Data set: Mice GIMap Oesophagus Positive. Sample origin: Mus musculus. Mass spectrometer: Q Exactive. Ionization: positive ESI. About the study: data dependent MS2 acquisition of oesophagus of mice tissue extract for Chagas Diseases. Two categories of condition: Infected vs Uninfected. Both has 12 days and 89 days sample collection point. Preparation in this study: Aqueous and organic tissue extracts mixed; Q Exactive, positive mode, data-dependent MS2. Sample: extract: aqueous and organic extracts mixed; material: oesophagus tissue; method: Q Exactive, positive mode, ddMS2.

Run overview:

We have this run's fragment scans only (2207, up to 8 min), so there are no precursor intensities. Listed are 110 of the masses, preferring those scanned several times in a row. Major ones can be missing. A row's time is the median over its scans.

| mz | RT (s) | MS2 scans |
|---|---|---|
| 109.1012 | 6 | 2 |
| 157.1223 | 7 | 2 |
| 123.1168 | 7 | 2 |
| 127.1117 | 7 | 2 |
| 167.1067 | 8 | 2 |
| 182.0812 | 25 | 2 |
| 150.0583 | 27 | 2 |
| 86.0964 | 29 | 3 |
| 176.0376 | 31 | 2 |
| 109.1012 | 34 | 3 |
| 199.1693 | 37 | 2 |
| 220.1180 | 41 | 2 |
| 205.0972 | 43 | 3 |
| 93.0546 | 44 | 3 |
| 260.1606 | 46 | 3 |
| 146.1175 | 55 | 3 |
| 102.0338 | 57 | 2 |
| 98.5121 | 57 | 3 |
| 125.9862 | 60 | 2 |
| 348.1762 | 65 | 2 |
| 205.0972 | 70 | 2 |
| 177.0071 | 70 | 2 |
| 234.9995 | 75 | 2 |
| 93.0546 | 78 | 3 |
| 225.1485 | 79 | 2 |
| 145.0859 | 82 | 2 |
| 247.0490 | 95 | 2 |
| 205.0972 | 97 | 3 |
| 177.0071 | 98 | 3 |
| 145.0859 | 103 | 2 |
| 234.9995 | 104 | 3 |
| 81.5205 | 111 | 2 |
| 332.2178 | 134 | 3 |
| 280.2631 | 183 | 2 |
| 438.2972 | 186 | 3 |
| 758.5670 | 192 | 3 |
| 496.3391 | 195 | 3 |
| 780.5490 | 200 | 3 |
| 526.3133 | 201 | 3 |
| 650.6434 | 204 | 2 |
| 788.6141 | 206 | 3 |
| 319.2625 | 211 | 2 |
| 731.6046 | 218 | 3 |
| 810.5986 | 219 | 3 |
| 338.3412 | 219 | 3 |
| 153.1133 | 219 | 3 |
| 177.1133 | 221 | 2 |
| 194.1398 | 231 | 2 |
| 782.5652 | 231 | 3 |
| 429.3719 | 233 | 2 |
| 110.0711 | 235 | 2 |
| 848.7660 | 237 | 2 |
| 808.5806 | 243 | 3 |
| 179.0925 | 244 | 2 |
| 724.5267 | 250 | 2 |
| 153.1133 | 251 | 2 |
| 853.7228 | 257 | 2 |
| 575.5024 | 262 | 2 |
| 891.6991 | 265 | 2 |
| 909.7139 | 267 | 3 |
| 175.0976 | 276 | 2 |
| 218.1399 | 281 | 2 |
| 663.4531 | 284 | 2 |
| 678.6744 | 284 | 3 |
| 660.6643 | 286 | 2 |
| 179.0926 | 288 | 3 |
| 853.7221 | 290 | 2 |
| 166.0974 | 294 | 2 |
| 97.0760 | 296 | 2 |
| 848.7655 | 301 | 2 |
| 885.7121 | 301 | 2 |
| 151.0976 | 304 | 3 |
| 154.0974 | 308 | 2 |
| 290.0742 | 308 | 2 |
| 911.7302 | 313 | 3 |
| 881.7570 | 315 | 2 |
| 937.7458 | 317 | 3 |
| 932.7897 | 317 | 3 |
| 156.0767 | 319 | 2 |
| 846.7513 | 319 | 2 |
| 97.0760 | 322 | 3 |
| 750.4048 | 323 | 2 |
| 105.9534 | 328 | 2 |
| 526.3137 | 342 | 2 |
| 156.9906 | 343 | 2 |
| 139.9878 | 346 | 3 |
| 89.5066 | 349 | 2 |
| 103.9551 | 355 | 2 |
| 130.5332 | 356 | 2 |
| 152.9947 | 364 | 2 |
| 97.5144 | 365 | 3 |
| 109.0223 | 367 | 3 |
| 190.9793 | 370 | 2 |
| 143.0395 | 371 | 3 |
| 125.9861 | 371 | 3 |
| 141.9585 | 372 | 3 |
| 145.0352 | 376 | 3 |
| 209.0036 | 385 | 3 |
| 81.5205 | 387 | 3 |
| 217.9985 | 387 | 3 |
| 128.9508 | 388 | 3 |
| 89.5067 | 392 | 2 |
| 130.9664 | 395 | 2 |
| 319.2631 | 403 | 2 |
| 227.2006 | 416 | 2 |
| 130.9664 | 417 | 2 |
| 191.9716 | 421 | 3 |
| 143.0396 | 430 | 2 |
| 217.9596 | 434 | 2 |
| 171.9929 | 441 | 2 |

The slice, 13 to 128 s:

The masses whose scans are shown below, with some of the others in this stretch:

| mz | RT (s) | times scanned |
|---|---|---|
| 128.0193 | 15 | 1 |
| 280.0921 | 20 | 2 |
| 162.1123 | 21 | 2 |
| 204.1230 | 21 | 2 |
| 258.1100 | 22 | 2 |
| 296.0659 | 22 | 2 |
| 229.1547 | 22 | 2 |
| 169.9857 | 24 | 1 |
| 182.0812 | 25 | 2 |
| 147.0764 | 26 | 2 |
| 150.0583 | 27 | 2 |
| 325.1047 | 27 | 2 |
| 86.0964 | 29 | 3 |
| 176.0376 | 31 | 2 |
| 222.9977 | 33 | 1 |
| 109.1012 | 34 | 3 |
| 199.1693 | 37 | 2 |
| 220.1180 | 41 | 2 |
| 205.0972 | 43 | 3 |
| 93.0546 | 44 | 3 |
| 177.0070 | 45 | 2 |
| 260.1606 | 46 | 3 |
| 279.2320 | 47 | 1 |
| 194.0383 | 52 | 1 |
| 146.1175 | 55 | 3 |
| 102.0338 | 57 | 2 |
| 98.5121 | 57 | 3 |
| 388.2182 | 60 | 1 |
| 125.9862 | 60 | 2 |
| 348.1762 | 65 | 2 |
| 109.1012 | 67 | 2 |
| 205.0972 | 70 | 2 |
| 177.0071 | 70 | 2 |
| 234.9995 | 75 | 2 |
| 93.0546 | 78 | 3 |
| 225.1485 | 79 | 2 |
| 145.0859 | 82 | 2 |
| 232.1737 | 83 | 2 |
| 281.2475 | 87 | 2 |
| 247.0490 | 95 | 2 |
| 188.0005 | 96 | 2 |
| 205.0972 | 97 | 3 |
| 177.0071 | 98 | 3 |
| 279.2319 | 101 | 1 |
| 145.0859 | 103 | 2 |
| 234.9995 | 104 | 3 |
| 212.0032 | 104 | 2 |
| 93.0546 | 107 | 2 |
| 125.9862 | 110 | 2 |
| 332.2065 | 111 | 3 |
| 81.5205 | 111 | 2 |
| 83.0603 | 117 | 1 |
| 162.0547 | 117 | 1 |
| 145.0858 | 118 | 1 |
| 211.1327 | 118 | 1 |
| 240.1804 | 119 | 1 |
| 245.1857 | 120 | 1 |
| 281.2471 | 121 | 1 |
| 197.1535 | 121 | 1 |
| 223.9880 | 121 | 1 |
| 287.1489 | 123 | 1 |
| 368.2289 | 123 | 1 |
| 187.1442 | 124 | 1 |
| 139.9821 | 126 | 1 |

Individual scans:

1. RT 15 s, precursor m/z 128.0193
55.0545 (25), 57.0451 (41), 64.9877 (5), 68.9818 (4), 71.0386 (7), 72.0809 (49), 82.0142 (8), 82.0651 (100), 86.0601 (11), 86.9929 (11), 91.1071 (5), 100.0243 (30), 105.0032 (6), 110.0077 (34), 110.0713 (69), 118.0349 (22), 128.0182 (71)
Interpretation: Precursor loses H2O to 110.0077, CO to 100.0243. By mass alone: 57.0451 C2H5N2+.

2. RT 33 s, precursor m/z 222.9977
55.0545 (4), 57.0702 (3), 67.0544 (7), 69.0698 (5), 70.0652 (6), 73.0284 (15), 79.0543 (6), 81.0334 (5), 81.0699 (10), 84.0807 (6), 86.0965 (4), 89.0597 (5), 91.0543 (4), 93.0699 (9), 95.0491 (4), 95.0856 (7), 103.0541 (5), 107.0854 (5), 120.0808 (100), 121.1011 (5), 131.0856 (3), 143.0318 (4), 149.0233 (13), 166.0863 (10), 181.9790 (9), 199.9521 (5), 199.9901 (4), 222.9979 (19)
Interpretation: No annotation.

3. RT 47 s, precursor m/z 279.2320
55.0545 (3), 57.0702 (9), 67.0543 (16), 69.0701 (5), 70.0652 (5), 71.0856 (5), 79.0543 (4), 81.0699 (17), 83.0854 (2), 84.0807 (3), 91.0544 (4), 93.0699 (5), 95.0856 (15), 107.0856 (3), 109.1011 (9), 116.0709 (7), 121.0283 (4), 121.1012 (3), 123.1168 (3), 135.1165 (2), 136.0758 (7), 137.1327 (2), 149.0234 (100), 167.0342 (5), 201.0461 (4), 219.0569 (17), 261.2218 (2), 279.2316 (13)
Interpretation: The ion is C18H31O2+. May be an in-source fragment. Some main peaks are unassigned, so the spectrum may be mixed.

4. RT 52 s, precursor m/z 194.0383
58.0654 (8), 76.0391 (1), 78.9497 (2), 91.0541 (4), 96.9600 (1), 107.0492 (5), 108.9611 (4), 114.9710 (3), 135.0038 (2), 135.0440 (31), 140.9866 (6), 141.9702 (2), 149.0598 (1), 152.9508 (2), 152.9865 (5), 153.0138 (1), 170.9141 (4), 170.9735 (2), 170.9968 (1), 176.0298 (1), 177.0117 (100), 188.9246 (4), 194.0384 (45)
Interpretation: Probably not a sample metabolite as such: iron adduct ion, FeC9H14O+. (p = 0.66)

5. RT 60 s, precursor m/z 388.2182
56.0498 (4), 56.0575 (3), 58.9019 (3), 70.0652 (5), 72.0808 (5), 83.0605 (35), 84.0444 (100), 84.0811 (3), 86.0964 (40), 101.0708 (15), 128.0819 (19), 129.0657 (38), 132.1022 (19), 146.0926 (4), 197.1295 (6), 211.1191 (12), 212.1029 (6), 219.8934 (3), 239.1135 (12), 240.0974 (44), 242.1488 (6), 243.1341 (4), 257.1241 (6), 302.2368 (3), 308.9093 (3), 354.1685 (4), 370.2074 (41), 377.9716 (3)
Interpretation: Ion C16H30N5O6+, likely [M+H]+ of C16H29N5O6; structure open. (p = 0.98).
Candidates for C16H29N5O6 [M+H]+, with the chance of each:
  Gln-Gln-Leu, CC(C)CC(NC(=O)C(CCC(N)=O)NC(=O)C(N)CCC(N)=O)C(=O)O, p=0.28
  Gln-Gln-Ile, CCC(C)C(NC(=O)C(CCC(N)=O)NC(=O)C(N)CCC(N)=O)C(=O)O, p=0.15
  none of these, p=0.57
Assigned peaks:
  70.0652 C4H8N+
  72.0808 C4H10N+
  83.0605 C4H7N2+
  84.0444 C4H6NO+
  86.0964 C5H12N+
  101.0708 C4H9N2O+
  128.0819 C5H10N3O+
  129.0657 C5H9N2O2+
  132.1022 C6H14NO2+
  146.0926 C5H12N3O2+
  211.1191 C9H15N4O2+
  212.1029 C9H14N3O3+
  239.1135 C10H15N4O3+
  240.0974 C10H14N3O4+
  242.1488 C11H20N3O3+
  257.1241 C10H17N4O4+
  370.2074 C16H28N5O5+ loss of H2O

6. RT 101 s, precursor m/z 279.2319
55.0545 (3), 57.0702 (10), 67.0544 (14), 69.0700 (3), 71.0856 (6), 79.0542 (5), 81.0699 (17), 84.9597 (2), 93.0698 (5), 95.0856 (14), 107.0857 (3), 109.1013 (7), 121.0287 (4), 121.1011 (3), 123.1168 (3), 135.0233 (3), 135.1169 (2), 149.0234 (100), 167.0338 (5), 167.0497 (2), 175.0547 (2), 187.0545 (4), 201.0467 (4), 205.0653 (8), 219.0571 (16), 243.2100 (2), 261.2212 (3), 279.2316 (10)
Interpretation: The ion is C18H31O2+. Some main peaks are unassigned, so the spectrum may be mixed.

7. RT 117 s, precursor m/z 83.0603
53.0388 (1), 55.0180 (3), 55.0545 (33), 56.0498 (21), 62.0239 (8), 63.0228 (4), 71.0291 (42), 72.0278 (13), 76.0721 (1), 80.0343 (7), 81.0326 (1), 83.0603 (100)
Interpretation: Ion C4H7N2+, likely [M+H]+ of C4H6N2; structure open.

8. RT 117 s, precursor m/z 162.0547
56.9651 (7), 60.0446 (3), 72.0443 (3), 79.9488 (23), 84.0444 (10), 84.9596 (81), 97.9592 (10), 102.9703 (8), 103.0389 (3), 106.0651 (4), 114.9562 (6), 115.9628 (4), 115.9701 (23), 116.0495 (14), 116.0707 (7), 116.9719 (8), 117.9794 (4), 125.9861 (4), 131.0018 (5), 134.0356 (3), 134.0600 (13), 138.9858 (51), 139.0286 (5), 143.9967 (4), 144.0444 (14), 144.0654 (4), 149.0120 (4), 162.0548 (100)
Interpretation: The ion is C9H8NO2+. This scan alone may not settle the call. Some main peaks are unassigned, so the spectrum may be mixed.

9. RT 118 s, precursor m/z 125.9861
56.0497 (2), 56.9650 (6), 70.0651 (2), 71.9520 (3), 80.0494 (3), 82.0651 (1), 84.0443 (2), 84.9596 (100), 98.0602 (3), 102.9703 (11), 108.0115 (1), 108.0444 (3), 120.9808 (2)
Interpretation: Probably not a sample metabolite as such: calcium adduct ion, CaC3H4NO2+. (p = 0.65)

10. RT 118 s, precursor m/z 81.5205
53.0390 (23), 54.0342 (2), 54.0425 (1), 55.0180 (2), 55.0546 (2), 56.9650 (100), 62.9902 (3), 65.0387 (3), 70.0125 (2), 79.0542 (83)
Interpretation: Unknown.

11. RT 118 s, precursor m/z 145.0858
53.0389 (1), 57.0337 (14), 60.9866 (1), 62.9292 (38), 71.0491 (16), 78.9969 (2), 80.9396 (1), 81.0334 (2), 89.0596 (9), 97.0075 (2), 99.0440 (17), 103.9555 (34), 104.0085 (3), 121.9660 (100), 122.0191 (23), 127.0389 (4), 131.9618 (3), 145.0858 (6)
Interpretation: The ion is C7H13O3+. Some main peaks are unassigned, so the spectrum may be mixed.

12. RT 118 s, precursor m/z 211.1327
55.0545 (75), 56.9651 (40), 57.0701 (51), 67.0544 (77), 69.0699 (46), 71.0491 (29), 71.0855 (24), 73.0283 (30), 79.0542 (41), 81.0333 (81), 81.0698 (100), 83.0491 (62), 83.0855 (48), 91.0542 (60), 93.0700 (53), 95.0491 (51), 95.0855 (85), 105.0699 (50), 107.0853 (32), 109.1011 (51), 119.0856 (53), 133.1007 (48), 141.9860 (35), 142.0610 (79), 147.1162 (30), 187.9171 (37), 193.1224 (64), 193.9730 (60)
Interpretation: Precursor loses H2O to 193.1224, CH2O2 + H2O to 147.1162. By mass alone: 147.1162 C11H15+, 142.0610 C5H8N3O2+, 133.1007 C10H13+, 119.0856 C9H11+, 109.1011 C8H13+, 107.0853 C8H11+, 105.0699 C8H9+, 95.0855 C7H11+, 95.0491 C6H7O+, 93.0700 C7H9+, 91.0542 C7H7+, 83.0855 C6H11+, 83.0491 C5H7O+, 81.0698 C6H9+, 81.0333 C5H5O+, 79.0542 C6H7+, 73.0283 C3H5O2+, 71.0855 C5H11+, 71.0491 C4H7O+, 69.0699 C5H9+, 67.0544 C5H7+, 57.0701 C4H9+, 55.0545 C4H7+.

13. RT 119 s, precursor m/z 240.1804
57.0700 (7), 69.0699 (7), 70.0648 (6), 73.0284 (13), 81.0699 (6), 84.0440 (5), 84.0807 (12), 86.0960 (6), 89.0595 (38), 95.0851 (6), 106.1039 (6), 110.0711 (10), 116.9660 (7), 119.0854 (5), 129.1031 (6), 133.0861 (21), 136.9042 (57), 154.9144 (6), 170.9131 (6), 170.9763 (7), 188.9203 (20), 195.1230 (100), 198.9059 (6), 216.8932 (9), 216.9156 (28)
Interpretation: Ion C10H26NO5+, likely [M+NH4]+ of C10H22O5; structure open. (p = 0.91). Likely class: Organooxygen compounds. This scan alone may not settle the call.
Candidates for C10H22O5 [M+NH4]+, with the chance of each:
  3,6,9,12-Tetraoxatetradecan-1-ol, CCOCCOCCOCCOCCO, p=0.46
  none of these, p=0.54
Assigned peaks:
  57.0700 C4H9+
  69.0699 C5H9+
  73.0284 C3H5O2+
  81.0699 C6H9+
  89.0595 C4H9O2+
  95.0851 C7H11+
  119.0854 C9H11+
  195.1230 C8H19O5+ loss of C2H7N

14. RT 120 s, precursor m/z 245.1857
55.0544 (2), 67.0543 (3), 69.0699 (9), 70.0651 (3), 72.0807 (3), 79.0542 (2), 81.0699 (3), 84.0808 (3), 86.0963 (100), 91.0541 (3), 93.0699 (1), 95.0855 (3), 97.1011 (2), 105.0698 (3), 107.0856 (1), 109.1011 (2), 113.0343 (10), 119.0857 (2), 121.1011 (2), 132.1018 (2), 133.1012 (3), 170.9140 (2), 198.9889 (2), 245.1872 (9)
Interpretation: Likely H-Leu-Ile-OH, CCC(C)C(NC(=O)C(N)CC(C)C)C(=O)O or a close isomer (C12H24N2O3, [M+H]+). (p = 0.74). Likely class: Carboxylic acids and derivatives.
Candidates for C12H24N2O3 [M+H]+, with the chance of each:
  H-Leu-Ile-OH, CCC(C)C(NC(=O)C(N)CC(C)C)C(=O)O, p=0.09
  Leucylleucine, CC(C)CC(N)C(=O)NC(CC(C)C)C(=O)O, p=0.05
  H-Ile-Leu-OH, CCC(C)C(N)C(=O)NC(CC(C)C)C(=O)O, p=0.05
  Isoleucylisoleucine, CCC(C)C(N)C(=O)NC(C(=O)O)C(C)CC, p=0.04
  none of these, p=0.77
Assigned peaks:
  69.0699 C5H9+
  86.0963 C5H12N+
  113.0343 C4H5N2O2+
  245.1872 precursor

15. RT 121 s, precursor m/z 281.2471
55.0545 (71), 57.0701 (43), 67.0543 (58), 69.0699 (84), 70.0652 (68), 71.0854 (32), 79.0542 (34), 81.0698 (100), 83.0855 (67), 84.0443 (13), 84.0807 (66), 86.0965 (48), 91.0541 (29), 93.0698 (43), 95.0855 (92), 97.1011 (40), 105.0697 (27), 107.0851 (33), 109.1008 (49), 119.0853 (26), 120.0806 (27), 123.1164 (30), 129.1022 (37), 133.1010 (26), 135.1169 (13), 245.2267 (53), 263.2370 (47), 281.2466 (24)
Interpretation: Precursor loses H2O to 263.2370, 2 H2O to 245.2267. By mass alone: 135.1169 C10H15+, 123.1164 C9H15+, 109.1008 C8H13+, 107.0851 C8H11+, 97.1011 C7H13+, 95.0855 C7H11+, 93.0698 C7H9+, 83.0855 C6H11+, 81.0698 C6H9+, 79.0542 C6H7+, 71.0854 C5H11+, 70.0652 C4H8N+, 69.0699 C5H9+, 67.0543 C5H7+, 57.0701 C4H9+, 55.0545 C4H7+.

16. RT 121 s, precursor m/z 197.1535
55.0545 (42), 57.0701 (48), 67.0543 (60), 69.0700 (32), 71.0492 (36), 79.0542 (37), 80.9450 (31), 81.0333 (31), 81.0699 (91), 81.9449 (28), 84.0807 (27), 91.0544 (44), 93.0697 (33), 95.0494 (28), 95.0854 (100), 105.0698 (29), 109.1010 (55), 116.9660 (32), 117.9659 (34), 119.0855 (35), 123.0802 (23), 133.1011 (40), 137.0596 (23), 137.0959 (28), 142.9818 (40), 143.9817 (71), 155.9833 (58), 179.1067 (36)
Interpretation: By mass alone: 137.0959 C9H13O+, 123.0802 C8H11O+, 109.1010 C8H13+, 95.0854 C7H11+, 95.0494 C6H7O+, 93.0697 C7H9+, 81.0699 C6H9+, 81.0333 C5H5O+, 79.0542 C6H7+, 71.0492 C4H7O+, 69.0700 C5H9+, 67.0543 C5H7+, 57.0701 C4H9+, 55.0545 C4H7+.

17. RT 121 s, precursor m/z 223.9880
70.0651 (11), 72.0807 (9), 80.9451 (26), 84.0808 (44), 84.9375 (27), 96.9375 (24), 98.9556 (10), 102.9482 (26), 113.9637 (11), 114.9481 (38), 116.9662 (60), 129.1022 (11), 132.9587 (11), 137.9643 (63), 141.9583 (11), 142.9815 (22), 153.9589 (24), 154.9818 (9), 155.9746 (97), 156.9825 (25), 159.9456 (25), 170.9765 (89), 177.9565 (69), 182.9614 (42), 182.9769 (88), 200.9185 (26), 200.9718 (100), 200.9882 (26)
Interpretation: Likely inorganic or metal-containing ion. (p = 0.80)

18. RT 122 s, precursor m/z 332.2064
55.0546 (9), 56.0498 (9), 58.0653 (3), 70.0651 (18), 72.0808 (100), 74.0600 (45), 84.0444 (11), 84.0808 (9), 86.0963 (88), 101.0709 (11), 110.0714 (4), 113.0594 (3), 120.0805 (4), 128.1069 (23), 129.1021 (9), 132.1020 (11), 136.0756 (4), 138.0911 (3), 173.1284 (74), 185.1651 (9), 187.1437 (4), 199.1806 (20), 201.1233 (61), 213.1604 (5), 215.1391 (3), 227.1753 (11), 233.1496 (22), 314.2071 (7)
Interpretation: Tentative composition C16H30NO6+. This spectrum alone may not be enough to confirm it. (p = 0.58).
Assigned peaks:
  55.0546 C4H7+
  56.0498 C3H6N+
  70.0651 C4H8N+
  72.0808 C4H10N+
  74.0600 C3H8NO+
  84.0444 C4H6NO+
  84.0808 C5H10N+
  86.0963 C5H12N+
  120.0805 C8H10N+
  128.1069 C7H14NO+
  132.1020 C6H14NO2+

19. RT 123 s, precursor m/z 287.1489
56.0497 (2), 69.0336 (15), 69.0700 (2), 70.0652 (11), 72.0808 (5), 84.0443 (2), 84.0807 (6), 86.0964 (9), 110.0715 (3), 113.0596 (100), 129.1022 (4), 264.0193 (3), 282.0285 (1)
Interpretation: Candidate ion formulas, none certain: C15H19N4O2+, score 0.10. By mass alone: 113.0596 C6H9O2+, 86.0964 C5H12N+, 84.0807 C5H10N+, 72.0808 C4H10N+, 70.0652 C4H8N+, 69.0336 C4H5O+.

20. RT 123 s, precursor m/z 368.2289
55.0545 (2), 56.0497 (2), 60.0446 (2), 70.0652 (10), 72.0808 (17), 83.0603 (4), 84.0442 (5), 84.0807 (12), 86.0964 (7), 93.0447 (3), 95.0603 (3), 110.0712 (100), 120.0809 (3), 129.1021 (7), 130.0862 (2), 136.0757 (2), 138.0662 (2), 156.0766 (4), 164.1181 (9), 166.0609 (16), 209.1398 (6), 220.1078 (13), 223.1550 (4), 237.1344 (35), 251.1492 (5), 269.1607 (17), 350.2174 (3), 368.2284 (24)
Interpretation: [M+H]+ of C17H29N5O4; a weak lead is CC(C)CC(NC(=O)C(Cc1cnc[nH]1)NC(=O)C(N)C(C)C)C(=O)O or something close to it. (p = 0.52). Likely class: Polypeptides.
Candidates for C17H29N5O4 [M+H]+, with the chance of each:
  CCC(C)C(NC(=O)C(Cc1cnc[nH]1)NC(=O)C(N)C(C)C)C(=O)O, p=0.12
  CC(C)CC(NC(=O)C(Cc1cnc[nH]1)NC(=O)C(N)C(C)C)C(=O)O, p=0.12
  none of these, p=0.76
Assigned peaks:
  70.0652 C4H8N+
  72.0808 C4H10N+
  84.0442 C4H6NO+
  84.0807 C5H10N+
  86.0964 C5H12N+
  110.0712 C5H8N3+
  129.1021 C6H13N2O+
  156.0766 C6H10N3O2+
  164.1181 C9H14N3+
  166.0609 C7H8N3O2+
  209.1398 C10H17N4O+
  220.1078 C11H14N3O2+
  237.1344 C11H17N4O2+
  251.1492 C12H19N4O2+
  269.1607 C12H21N4O3+ loss of C5H9NO
  368.2284 precursor

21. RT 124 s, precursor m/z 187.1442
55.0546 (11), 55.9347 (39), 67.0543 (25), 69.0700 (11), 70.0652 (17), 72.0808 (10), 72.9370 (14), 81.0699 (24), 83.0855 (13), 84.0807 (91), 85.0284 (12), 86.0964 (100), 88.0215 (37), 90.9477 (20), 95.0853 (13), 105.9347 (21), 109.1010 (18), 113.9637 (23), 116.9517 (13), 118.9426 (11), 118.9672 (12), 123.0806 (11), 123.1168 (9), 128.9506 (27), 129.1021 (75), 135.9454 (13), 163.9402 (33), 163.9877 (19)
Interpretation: Tentative composition C9H19N2O2+. May be an in-source fragment. (p = 0.84).
Assigned peaks:
  55.0546 C4H7+
  67.0543 C5H7+
  69.0700 C5H9+
  70.0652 C4H8N+
  72.0808 C4H10N+
  81.0699 C6H9+
  83.0855 C6H11+
  84.0807 C5H10N+
  85.0284 C4H5O2+
  86.0964 C5H12N+
  95.0853 C7H11+ loss of C2H8N2O2
  109.1010 C8H13+ loss of CH6N2O2
  123.0806 C8H11O+
  129.1021 C6H13N2O+ loss of C3H6O

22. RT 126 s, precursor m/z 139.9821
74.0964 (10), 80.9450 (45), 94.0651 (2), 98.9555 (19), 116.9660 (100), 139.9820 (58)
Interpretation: Likely inorganic or metal-containing ion. (p = 0.80)

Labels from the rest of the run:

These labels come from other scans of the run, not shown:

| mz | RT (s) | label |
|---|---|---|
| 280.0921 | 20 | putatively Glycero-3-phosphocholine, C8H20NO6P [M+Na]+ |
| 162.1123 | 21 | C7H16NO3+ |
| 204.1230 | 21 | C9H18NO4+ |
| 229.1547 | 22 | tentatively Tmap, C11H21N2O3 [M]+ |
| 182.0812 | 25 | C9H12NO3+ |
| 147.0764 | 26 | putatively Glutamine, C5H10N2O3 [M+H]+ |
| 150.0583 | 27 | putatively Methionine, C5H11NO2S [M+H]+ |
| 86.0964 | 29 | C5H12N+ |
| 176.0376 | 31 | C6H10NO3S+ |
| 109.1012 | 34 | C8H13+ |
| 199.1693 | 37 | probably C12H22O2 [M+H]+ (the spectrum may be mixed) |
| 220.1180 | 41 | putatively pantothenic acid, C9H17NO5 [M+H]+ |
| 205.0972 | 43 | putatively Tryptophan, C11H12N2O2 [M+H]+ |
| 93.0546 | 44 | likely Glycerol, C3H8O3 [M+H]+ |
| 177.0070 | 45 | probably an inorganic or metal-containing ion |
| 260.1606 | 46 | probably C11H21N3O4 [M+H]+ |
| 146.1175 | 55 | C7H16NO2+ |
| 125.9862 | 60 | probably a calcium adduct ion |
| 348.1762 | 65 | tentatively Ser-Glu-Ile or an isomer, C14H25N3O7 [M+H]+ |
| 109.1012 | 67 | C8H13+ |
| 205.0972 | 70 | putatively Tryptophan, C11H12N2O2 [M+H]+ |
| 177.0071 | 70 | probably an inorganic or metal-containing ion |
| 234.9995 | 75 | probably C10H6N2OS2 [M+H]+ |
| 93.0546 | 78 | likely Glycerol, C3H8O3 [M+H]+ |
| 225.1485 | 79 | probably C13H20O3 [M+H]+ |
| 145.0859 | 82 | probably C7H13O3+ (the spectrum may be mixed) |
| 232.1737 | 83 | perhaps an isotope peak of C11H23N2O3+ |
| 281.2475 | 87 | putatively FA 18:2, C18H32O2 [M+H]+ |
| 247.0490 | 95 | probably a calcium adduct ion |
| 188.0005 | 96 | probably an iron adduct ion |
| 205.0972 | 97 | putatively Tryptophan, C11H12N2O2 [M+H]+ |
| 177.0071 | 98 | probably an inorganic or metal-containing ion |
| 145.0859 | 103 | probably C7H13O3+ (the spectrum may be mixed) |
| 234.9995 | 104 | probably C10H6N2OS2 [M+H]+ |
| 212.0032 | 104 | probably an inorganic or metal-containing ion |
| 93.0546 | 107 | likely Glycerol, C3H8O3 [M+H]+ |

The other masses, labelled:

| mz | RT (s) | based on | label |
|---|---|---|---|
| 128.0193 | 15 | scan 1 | unassigned |
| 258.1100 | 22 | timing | probably [M+H]+ of the molecule that gives 280.0921 (putatively Glycero-3-phosphocholine) |
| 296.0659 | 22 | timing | probably [M+K]+ of the molecule that gives 280.0921 (putatively Glycero-3-phosphocholine) |
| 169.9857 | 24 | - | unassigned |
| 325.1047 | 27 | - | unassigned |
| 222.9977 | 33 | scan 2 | unassigned |
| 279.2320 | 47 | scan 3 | probably C18H31O2+ (the spectrum may be mixed) |
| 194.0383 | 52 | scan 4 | probably an iron adduct ion |
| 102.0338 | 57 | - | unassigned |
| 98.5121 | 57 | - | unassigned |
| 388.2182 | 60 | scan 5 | probably C16H29N5O6 [M+H]+ |
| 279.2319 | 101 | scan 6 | probably C18H31O2+ (the spectrum may be mixed) |
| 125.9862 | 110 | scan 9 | probably a calcium adduct ion |
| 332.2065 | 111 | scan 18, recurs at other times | tentatively C16H30NO6+ (perhaps background, or a peak's tail) |
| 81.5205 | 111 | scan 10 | unassigned |
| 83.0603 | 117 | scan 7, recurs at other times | probably C4H6N2 [M+H]+ (perhaps background, or a peak's tail) |
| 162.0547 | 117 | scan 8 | probably C9H8NO2+ (the spectrum may be mixed) |
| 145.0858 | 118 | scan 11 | probably C7H13O3+ (the spectrum may be mixed) |
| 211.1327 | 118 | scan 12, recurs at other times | unassigned (perhaps background, or a peak's tail) |
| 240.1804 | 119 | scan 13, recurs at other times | probably C10H22O5 [M+NH4]+ (perhaps background, or a peak's tail) |
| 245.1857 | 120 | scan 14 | likely H-Leu-Ile-OH or an isomer, C12H24N2O3 [M+H]+ |
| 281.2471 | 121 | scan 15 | unassigned |
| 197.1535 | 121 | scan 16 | unassigned |
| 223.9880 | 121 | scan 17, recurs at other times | probably an inorganic or metal-containing ion (perhaps background, or a peak's tail) |
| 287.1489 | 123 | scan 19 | unassigned |
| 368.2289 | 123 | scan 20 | tentatively CC(C)CC(NC(=O)C(Cc1cnc[nH]1)NC(=O)C(N)C(C)C)C(=O)O or an isomer, C17H29N5O4 [M+H]+ |
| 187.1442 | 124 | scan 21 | tentatively C9H19N2O2+ |
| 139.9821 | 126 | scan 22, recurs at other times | probably an inorganic or metal-containing ion (perhaps background, or a peak's tail) |

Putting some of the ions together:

- At 20 s, 3 masses probably come from one molecule, putatively Glycero-3-phosphocholine (C8H20NO6P): 280.0921 [M+Na]+, 258.1100 [M+H]+ and 296.0659 [M+K]+.